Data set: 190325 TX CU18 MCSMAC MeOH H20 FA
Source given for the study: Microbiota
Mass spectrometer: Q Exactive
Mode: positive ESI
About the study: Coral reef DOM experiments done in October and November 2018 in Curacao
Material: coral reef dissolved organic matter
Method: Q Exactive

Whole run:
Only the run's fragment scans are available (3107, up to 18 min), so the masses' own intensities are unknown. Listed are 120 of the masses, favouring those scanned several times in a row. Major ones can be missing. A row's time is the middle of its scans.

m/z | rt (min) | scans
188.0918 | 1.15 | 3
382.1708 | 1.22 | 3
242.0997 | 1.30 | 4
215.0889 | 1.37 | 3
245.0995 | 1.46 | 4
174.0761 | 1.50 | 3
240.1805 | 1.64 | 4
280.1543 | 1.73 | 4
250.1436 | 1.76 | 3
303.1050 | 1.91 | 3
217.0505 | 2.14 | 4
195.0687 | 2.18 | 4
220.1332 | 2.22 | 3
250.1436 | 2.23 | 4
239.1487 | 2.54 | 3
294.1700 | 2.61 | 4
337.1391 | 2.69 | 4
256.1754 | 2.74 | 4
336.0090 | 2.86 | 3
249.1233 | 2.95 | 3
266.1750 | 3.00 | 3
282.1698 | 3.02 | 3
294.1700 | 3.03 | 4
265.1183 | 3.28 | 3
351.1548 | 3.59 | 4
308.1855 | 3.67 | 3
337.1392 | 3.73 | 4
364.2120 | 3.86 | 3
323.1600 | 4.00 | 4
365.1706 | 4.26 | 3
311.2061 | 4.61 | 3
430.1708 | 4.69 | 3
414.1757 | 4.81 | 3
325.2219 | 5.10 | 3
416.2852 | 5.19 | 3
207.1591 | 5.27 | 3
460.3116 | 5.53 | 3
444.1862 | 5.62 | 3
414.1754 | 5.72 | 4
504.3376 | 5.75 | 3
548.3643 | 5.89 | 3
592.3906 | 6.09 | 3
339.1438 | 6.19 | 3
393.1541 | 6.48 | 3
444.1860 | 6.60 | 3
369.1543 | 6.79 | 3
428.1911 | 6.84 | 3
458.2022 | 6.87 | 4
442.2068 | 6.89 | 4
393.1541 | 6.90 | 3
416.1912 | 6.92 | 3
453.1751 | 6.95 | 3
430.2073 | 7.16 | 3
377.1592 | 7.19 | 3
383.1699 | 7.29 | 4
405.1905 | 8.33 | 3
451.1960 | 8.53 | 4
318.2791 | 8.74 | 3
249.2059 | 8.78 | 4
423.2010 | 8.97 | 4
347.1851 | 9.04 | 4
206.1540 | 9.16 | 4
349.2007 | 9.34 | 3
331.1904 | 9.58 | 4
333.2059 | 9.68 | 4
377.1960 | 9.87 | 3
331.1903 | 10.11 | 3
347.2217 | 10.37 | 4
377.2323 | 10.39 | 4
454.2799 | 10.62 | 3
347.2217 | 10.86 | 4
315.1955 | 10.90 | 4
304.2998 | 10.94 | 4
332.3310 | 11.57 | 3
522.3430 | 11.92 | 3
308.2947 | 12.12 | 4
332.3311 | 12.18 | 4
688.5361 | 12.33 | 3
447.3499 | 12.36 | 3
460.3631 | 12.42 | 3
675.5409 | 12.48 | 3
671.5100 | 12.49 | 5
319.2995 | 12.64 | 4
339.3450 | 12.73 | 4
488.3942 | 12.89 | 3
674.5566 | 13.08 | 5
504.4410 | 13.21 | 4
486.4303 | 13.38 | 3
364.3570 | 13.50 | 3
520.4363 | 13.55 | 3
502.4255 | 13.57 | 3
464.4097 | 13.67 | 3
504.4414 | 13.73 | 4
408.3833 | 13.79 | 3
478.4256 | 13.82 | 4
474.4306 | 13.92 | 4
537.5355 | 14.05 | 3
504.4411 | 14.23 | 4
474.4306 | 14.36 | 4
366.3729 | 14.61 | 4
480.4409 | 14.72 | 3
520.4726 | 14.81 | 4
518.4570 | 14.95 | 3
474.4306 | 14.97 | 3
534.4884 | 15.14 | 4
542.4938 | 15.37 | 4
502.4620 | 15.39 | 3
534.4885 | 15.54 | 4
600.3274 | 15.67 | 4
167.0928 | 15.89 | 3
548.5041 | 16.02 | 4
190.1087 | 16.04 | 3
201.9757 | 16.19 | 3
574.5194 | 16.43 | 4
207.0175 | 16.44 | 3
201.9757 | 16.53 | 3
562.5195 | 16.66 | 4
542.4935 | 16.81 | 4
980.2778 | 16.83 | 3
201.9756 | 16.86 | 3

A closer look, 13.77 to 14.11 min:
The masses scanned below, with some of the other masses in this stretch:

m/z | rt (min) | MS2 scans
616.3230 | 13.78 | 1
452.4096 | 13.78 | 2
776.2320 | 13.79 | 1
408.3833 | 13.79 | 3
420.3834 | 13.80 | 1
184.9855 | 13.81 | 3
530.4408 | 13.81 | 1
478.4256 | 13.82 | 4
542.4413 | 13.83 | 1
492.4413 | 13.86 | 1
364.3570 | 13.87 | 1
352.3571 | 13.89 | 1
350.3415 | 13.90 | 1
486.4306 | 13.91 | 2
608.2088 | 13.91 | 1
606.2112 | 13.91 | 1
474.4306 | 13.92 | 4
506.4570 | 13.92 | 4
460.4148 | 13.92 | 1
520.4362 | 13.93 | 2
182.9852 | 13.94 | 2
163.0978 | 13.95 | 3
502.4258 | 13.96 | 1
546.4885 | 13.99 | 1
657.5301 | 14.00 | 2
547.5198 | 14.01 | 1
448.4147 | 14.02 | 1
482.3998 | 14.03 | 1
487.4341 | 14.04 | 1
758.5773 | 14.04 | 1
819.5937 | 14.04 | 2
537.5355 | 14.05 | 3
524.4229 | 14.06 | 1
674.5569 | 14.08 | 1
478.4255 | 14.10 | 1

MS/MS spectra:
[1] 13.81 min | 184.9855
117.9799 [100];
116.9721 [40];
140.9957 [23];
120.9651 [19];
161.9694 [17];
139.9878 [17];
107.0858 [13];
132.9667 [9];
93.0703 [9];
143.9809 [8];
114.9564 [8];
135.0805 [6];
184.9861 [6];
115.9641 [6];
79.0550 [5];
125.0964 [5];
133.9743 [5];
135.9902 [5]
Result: Reads as inorganic or metal-containing ion.

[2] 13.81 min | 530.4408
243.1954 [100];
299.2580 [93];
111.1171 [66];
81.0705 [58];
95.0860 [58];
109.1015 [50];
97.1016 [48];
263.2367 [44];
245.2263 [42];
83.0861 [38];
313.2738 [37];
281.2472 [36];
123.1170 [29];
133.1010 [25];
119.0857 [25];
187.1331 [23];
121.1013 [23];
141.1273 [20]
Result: Ion C30H60NO6+, likely [M+NH4]+ of C30H56O6; structure open.
Assigned peaks:
81.0705: C6H9+
83.0861: C6H11+
95.0860: C7H11+
97.1016: C7H13+
109.1015: C8H13+
111.1171: C8H15+
119.0857: C9H11+
121.1013: C9H13+
123.1170: C9H15+
133.1010: C10H13+
141.1273: C9H17O+
187.1331: C10H19O3+
243.1954: C14H27O3+
245.2263: C18H29+
263.2367: C18H31O+
281.2472: C18H33O2+
299.2580: C18H35O3+
313.2738: C19H37O3+

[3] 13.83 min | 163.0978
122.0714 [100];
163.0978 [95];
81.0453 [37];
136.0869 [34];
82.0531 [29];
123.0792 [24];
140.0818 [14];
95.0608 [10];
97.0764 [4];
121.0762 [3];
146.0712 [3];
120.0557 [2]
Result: The ion is C8H11N4+.
Assigned peaks:
81.0453: C4H5N2+ (loss of C4H6N2)
95.0608: C5H7N2+ (loss of C3H4N2)
122.0714: C6H8N3+ (loss of C2H3N)
123.0792: C6H9N3+•
136.0869: C7H10N3+ (loss of HCN)
163.0978: C8H11N4+ (precursor)

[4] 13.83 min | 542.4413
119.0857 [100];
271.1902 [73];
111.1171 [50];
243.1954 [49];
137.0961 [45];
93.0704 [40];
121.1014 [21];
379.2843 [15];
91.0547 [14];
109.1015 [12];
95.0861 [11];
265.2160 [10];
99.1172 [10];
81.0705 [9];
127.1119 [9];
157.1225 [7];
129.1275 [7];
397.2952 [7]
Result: Ion C31H60NO6+, likely [M+NH4]+ of C31H56O6; structure open.
Assigned peaks:
81.0705: C6H9+
91.0547: C7H7+
93.0704: C7H9+
95.0861: C7H11+
99.1172: C7H15+
109.1015: C8H13+
111.1171: C8H15+
119.0857: C9H11+
121.1014: C9H13+
127.1119: C8H15O+
129.1275: C8H17O+
137.0961: C9H13O+
157.1225: C9H17O2+
243.1954: C14H27O3+
265.2160: C17H29O2+
271.1902: C15H27O4+
397.2952: C23H41O5+

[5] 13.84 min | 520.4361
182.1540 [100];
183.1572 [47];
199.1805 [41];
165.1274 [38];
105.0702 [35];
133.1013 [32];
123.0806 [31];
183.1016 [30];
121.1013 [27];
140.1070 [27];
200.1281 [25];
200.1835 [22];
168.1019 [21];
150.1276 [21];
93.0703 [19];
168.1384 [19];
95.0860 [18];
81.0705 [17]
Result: Tentative composition C32H58NO4+.
Ranked candidates for C32H54O4 [M+NH4]+:
C=C1C(=CC=C2CCCC3(C)C2CCC3C(CCCC(C)(C)O)CCCC(C)(C)O)CC(O)CC1O, p=0.20
something else, p=0.80
Assigned peaks:
81.0705: C6H9+
93.0703: C7H9+
95.0860: C7H11+
105.0702: C8H9+
121.1013: C9H13+
123.0806: C8H11O+
133.1013: C10H13+
140.1070: C8H14NO+
150.1276: C10H16N+
165.1274: C11H17O+
168.1019: C9H14NO2+
168.1384: C10H18NO+
182.1540: C11H20NO+
183.1016: C10H15O3+
200.1281: C10H18NO3+

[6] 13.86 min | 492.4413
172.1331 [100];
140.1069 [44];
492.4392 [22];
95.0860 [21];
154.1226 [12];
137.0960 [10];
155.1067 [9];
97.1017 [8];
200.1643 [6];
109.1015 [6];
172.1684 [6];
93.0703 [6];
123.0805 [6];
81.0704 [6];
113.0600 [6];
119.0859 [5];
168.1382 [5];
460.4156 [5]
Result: Ion C31H58NO3+, likely [M+H]+ of C31H57NO3; structure open.
Assigned peaks:
81.0704: C6H9+
93.0703: C7H9+
95.0860: C7H11+
97.1017: C7H13+
109.1015: C8H13+
113.0600: C6H9O2+
119.0859: C9H11+
123.0805: C8H11O+
137.0960: C9H13O+
140.1069: C8H14NO+
154.1226: C9H16NO+
155.1067: C9H15O2+
168.1382: C10H18NO+
172.1331: C9H18NO2+
200.1643: C11H22NO2+
460.4156: C30H54NO2+ (loss of CH4O)
492.4392: C31H58NO3+ (precursor)

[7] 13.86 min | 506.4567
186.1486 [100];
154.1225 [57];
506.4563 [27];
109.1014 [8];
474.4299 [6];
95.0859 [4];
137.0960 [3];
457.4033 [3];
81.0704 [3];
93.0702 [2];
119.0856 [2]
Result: Ion C32H60NO3+, likely [M+H]+ of C32H59NO3; structure open.
Ranked candidates for C32H59NO3 [M+H]+:
CCCCCCCCC=CCCCCCCCCCCCC(=O)NCC1(CC(=O)OC)CCCCC1 (in silico), p=0.20
something else, p=0.80
Assigned peaks:
109.1014: C8H13+
154.1225: C9H16NO+
186.1486: C10H20NO2+
506.4563: C32H60NO3+ (precursor)

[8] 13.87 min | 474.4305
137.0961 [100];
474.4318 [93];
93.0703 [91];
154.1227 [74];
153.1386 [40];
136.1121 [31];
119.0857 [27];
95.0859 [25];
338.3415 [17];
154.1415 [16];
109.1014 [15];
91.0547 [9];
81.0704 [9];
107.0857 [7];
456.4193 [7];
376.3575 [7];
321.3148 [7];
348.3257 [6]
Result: Tentative composition C31H56NO2+.
Assigned peaks:
81.0704: C6H9+
91.0547: C7H7+
93.0703: C7H9+
95.0859: C7H11+
107.0857: C8H11+
109.1014: C8H13+
119.0857: C9H11+
136.1121: C9H14N+
137.0961: C9H13O+
154.1227: C9H16NO+
338.3415: C22H44NO+
376.3575: C25H46NO+ (loss of C6H10O)
474.4318: C31H56NO2+ (precursor)

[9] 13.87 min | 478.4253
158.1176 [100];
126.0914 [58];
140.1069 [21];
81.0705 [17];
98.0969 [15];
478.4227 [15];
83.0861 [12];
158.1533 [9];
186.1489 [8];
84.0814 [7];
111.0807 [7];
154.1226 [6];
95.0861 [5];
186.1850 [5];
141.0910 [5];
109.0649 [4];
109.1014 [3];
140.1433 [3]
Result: The ion is C30H56NO3+.
Assigned peaks:
81.0705: C6H9+
83.0861: C6H11+
84.0814: C5H10N+
95.0861: C7H11+
98.0969: C6H12N+
111.0807: C7H11O+
126.0914: C7H12NO+
140.1069: C8H14NO+
141.0910: C8H13O2+
154.1226: C9H16NO+
158.1176: C8H16NO2+
158.1533: C9H20NO+
186.1489: C10H20NO2+
186.1850: C11H24NO+
478.4227: C30H56NO3+ (precursor)

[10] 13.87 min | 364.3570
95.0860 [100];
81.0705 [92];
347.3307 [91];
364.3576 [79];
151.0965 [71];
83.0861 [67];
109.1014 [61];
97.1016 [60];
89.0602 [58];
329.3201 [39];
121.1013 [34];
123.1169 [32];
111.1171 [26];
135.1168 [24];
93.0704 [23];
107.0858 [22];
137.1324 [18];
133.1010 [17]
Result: The ion is C24H46NO+.
Assigned peaks:
81.0705: C6H9+
83.0861: C6H11+
93.0704: C7H9+
95.0860: C7H11+
97.1016: C7H13+
107.0858: C8H11+
109.1014: C8H13+
111.1171: C8H15+
121.1013: C9H13+
123.1169: C9H15+
133.1010: C10H13+
135.1168: C10H15+
137.1324: C10H17+
329.3201: C24H41+ (loss of H2O + NH3)
347.3307: C24H43O+ (loss of NH3)
364.3576: C24H46NO+ (precursor)

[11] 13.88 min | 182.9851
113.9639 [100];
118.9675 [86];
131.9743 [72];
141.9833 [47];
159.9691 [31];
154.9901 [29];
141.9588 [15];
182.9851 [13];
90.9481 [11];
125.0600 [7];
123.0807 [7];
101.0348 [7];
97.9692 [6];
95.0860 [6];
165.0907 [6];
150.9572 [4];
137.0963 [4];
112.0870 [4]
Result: Losses from the precursor: CO to 154.9901.

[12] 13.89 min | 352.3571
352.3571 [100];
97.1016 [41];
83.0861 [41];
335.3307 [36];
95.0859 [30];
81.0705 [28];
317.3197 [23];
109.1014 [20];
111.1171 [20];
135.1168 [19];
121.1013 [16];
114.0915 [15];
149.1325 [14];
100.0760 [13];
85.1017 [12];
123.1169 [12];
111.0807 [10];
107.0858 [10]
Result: A weak lead: FA 23:1 amide, C23H45NO, [M+H]+.
Assigned peaks:
81.0705: C6H9+
83.0861: C6H11+
85.1017: C6H13+
95.0859: C7H11+
97.1016: C7H13+
100.0760: C5H10NO+
107.0858: C8H11+
109.1014: C8H13+
111.0807: C7H11O+
111.1171: C8H15+
114.0915: C6H12NO+
121.1013: C9H13+
123.1169: C9H15+
135.1168: C10H15+
149.1325: C11H17+
335.3307: C23H43O+ (loss of NH3)
352.3571: C23H46NO+ (precursor)

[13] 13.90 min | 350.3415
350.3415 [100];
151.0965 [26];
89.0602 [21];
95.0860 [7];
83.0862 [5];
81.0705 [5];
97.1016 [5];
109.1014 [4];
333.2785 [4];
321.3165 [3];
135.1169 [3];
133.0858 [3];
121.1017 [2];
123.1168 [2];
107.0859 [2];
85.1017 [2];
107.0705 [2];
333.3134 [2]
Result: The ion is C23H44NO+.

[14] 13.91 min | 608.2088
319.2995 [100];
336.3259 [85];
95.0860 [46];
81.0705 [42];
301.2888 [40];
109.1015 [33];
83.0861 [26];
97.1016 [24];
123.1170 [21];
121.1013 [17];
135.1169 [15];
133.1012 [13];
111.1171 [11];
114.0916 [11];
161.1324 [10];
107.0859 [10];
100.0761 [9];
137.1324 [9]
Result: Small ions: 161.1324 C12H17+, 137.1324 C10H17+, 135.1169 C10H15+, 133.1012 C10H13+, 123.1170 C9H15+, 121.1013 C9H13+, 114.0916 C6H12NO+, 111.1171 C8H15+, 109.1015 C8H13+, 107.0859 C8H11+, 100.0761 C5H10NO+, 97.1016 C7H13+, 95.0860 C7H11+, 83.0861 C6H11+, 81.0705 C6H9+.

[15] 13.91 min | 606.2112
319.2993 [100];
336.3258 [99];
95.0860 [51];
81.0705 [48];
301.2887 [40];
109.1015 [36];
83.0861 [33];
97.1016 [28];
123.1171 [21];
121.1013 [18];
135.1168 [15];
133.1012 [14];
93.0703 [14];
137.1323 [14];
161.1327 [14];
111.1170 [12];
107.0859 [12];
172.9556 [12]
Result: Small ions: 161.1327 C12H17+, 137.1323 C10H17+, 135.1168 C10H15+, 133.1012 C10H13+, 123.1171 C9H15+, 121.1013 C9H13+, 111.1170 C8H15+, 109.1015 C8H13+, 107.0859 C8H11+, 97.1016 C7H13+, 95.0860 C7H11+, 93.0703 C7H9+, 83.0861 C6H11+, 81.0705 C6H9+.

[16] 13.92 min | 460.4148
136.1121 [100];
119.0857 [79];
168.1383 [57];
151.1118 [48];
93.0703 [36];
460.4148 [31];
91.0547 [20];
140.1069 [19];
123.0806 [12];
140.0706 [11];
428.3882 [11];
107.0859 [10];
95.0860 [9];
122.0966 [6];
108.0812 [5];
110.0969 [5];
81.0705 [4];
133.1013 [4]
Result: The ion is C30H54NO2+.
Assigned peaks:
81.0705: C6H9+
91.0547: C7H7+
93.0703: C7H9+
95.0860: C7H11+
107.0859: C8H11+
108.0812: C7H10N+
110.0969: C7H12N+
119.0857: C9H11+
122.0966: C8H12N+
123.0806: C8H11O+
133.1013: C10H13+
136.1121: C9H14N+
140.0706: C7H10NO2+
140.1069: C8H14NO+
151.1118: C10H15O+
168.1383: C10H18NO+
460.4148: C30H54NO2+ (precursor)

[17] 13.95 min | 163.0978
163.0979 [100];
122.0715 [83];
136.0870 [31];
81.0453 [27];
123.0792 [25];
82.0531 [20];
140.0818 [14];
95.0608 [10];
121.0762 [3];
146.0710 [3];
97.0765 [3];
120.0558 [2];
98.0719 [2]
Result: The ion is C8H11N4+.
Assigned peaks:
81.0453: C4H5N2+ (loss of C4H6N2)
95.0608: C5H7N2+ (loss of C3H4N2)
122.0715: C6H8N3+ (loss of C2H3N)
123.0792: C6H9N3+•
136.0870: C7H10N3+ (loss of HCN)
163.0979: C8H11N4+ (precursor)

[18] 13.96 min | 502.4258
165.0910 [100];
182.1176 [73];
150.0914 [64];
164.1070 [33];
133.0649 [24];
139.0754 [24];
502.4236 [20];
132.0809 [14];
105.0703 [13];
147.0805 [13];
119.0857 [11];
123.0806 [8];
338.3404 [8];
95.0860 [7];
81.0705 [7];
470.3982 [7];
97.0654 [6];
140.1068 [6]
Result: Ion C32H56NO3+, likely [M+H]+ of C32H55NO3; structure open.
Assigned peaks:
81.0705: C6H9+
95.0860: C7H11+
97.0654: C6H9O+
105.0703: C8H9+
119.0857: C9H11+
123.0806: C8H11O+
132.0809: C9H10N+
133.0649: C9H9O+
139.0754: C8H11O2+
140.1068: C8H14NO+
147.0805: C10H11O+
150.0914: C9H12NO+
164.1070: C10H14NO+
165.0910: C10H13O2+
182.1176: C10H16NO2+
502.4236: C32H56NO3+ (precursor)

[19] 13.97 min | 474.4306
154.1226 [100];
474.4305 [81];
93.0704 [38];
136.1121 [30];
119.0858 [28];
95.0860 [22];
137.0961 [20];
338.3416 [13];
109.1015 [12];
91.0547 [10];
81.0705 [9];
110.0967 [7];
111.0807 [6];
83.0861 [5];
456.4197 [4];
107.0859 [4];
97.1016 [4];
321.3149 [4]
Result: Tentative composition C31H56NO2+.
Assigned peaks:
81.0705: C6H9+
83.0861: C6H11+
91.0547: C7H7+
93.0704: C7H9+
95.0860: C7H11+
97.1016: C7H13+
107.0859: C8H11+
109.1015: C8H13+
110.0967: C7H12N+
111.0807: C7H11O+
119.0858: C9H11+
136.1121: C9H14N+
137.0961: C9H13O+
154.1226: C9H16NO+
338.3416: C22H44NO+
456.4197: C31H54NO+ (loss of H2O)
474.4305: C31H56NO2+ (precursor)

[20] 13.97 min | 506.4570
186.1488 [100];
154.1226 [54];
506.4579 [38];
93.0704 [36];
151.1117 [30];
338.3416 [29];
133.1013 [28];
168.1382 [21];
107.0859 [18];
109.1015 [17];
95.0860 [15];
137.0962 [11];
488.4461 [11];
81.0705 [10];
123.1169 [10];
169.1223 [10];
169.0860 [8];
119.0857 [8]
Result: Ion C32H60NO3+, likely [M+H]+ of C32H59NO3; structure open.
Assigned peaks:
81.0705: C6H9+
93.0704: C7H9+
95.0860: C7H11+
107.0859: C8H11+
109.1015: C8H13+
119.0857: C9H11+
123.1169: C9H15+
133.1013: C10H13+
137.0962: C9H13O+
151.1117: C10H15O+
154.1226: C9H16NO+
168.1382: C10H18NO+
169.0860: C9H13O3+
169.1223: C10H17O2+
186.1488: C10H20NO2+
338.3416: C22H44NO+
488.4461: C32H58NO2+ (loss of H2O)
506.4579: C32H60NO3+ (precursor)

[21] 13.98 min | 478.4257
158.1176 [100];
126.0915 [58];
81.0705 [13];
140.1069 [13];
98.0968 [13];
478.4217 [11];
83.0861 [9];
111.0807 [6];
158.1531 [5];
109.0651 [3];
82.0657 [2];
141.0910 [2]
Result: The ion is C30H56NO3+.
Assigned peaks:
81.0705: C6H9+
83.0861: C6H11+
98.0968: C6H12N+
111.0807: C7H11O+
126.0915: C7H12NO+
140.1069: C8H14NO+
158.1176: C8H16NO2+
478.4217: C30H56NO3+ (precursor)

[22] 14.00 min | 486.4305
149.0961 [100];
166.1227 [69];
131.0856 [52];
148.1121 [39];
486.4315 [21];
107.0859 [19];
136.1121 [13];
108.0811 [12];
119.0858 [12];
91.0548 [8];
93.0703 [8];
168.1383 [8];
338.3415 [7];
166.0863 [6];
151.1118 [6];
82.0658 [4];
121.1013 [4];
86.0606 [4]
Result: Tentative composition C32H56NO2+.
Assigned peaks:
82.0658: C5H8N+
86.0606: C4H8NO+
91.0548: C7H7+
93.0703: C7H9+
107.0859: C8H11+
108.0811: C7H10N+
119.0858: C9H11+
121.1013: C9H13+
131.0856: C10H11+
136.1121: C9H14N+
148.1121: C10H14N+
149.0961: C10H13O+
151.1118: C10H15O+
166.0863: C9H12NO2+
166.1227: C10H16NO+
168.1383: C10H18NO+
338.3415: C22H44NO+
486.4315: C32H56NO2+ (precursor)

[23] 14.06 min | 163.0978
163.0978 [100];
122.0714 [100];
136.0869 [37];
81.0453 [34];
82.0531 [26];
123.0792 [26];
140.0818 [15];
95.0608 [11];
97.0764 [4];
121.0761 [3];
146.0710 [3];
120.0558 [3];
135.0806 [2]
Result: The ion is C8H11N4+.
Assigned peaks:
81.0453: C4H5N2+ (loss of C4H6N2)
95.0608: C5H7N2+ (loss of C3H4N2)
122.0714: C6H8N3+ (loss of C2H3N)
123.0792: C6H9N3+•
136.0869: C7H10N3+ (loss of HCN)
163.0978: C8H11N4+ (precursor)

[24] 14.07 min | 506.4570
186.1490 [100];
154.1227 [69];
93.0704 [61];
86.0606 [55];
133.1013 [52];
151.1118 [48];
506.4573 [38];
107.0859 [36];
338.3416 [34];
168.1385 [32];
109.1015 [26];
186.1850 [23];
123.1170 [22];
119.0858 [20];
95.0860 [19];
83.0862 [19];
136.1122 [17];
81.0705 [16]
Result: Ion C32H60NO3+, likely [M+H]+ of C32H59NO3; structure open.
Assigned peaks:
81.0705: C6H9+
83.0862: C6H11+
86.0606: C4H8NO+
93.0704: C7H9+
95.0860: C7H11+
107.0859: C8H11+
109.1015: C8H13+
119.0858: C9H11+
123.1170: C9H15+
133.1013: C10H13+
136.1122: C9H14N+
151.1118: C10H15O+
154.1227: C9H16NO+
168.1385: C10H18NO+
186.1490: C10H20NO2+
186.1850: C11H24NO+
338.3416: C22H44NO+
506.4573: C32H60NO3+ (precursor)

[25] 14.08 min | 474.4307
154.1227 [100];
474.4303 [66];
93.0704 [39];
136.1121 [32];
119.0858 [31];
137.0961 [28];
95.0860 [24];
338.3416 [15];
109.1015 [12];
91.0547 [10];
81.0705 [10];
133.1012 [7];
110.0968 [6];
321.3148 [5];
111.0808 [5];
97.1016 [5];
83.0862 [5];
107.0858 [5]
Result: Tentative composition C31H56NO2+.
Assigned peaks:
81.0705: C6H9+
83.0862: C6H11+
91.0547: C7H7+
93.0704: C7H9+
95.0860: C7H11+
97.1016: C7H13+
107.0858: C8H11+
109.1015: C8H13+
110.0968: C7H12N+
111.0808: C7H11O+
119.0858: C9H11+
133.1012: C10H13+
136.1121: C9H14N+
137.0961: C9H13O+
154.1227: C9H16NO+
338.3416: C22H44NO+
474.4303: C31H56NO2+ (precursor)

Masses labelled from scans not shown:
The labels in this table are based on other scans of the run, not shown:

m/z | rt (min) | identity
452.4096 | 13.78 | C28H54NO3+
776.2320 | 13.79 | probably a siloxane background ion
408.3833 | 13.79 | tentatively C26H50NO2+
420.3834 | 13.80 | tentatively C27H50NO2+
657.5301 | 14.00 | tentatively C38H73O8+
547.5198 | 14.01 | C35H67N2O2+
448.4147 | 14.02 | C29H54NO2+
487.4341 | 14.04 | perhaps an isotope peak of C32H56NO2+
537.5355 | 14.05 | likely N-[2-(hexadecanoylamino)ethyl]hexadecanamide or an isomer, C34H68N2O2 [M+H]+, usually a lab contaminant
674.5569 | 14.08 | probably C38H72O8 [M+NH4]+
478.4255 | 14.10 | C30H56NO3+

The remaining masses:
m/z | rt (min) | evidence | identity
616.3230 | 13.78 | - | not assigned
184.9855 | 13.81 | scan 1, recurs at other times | probably an inorganic or metal-containing ion (perhaps background, or a peak's tail)
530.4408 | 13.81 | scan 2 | probably C30H56O6 [M+NH4]+
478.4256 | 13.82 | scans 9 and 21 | C30H56NO3+
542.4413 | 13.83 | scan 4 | probably C31H56O6 [M+NH4]+
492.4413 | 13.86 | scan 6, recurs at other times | probably C31H57NO3 [M+H]+ (perhaps background, or a peak's tail)
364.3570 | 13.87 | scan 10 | C24H46NO+
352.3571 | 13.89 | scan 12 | tentatively FA 23:1 amide, C23H45NO [M+H]+, usually a lab contaminant
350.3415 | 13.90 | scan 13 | probably C23H44NO+
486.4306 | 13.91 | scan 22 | tentatively C32H56NO2+
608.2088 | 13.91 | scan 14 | not assigned
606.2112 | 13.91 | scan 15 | not assigned
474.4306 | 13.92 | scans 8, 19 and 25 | tentatively C31H56NO2+
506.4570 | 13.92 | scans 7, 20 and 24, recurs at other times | probably C32H59NO3 [M+H]+ (perhaps background, or a peak's tail)
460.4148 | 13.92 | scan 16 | C30H54NO2+
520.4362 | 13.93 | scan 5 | tentatively C32H58NO4+
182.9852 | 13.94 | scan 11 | not assigned
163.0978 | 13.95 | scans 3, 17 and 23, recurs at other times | C8H11N4+ (perhaps background, or a peak's tail)
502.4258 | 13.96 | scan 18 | probably C32H55NO3 [M+H]+
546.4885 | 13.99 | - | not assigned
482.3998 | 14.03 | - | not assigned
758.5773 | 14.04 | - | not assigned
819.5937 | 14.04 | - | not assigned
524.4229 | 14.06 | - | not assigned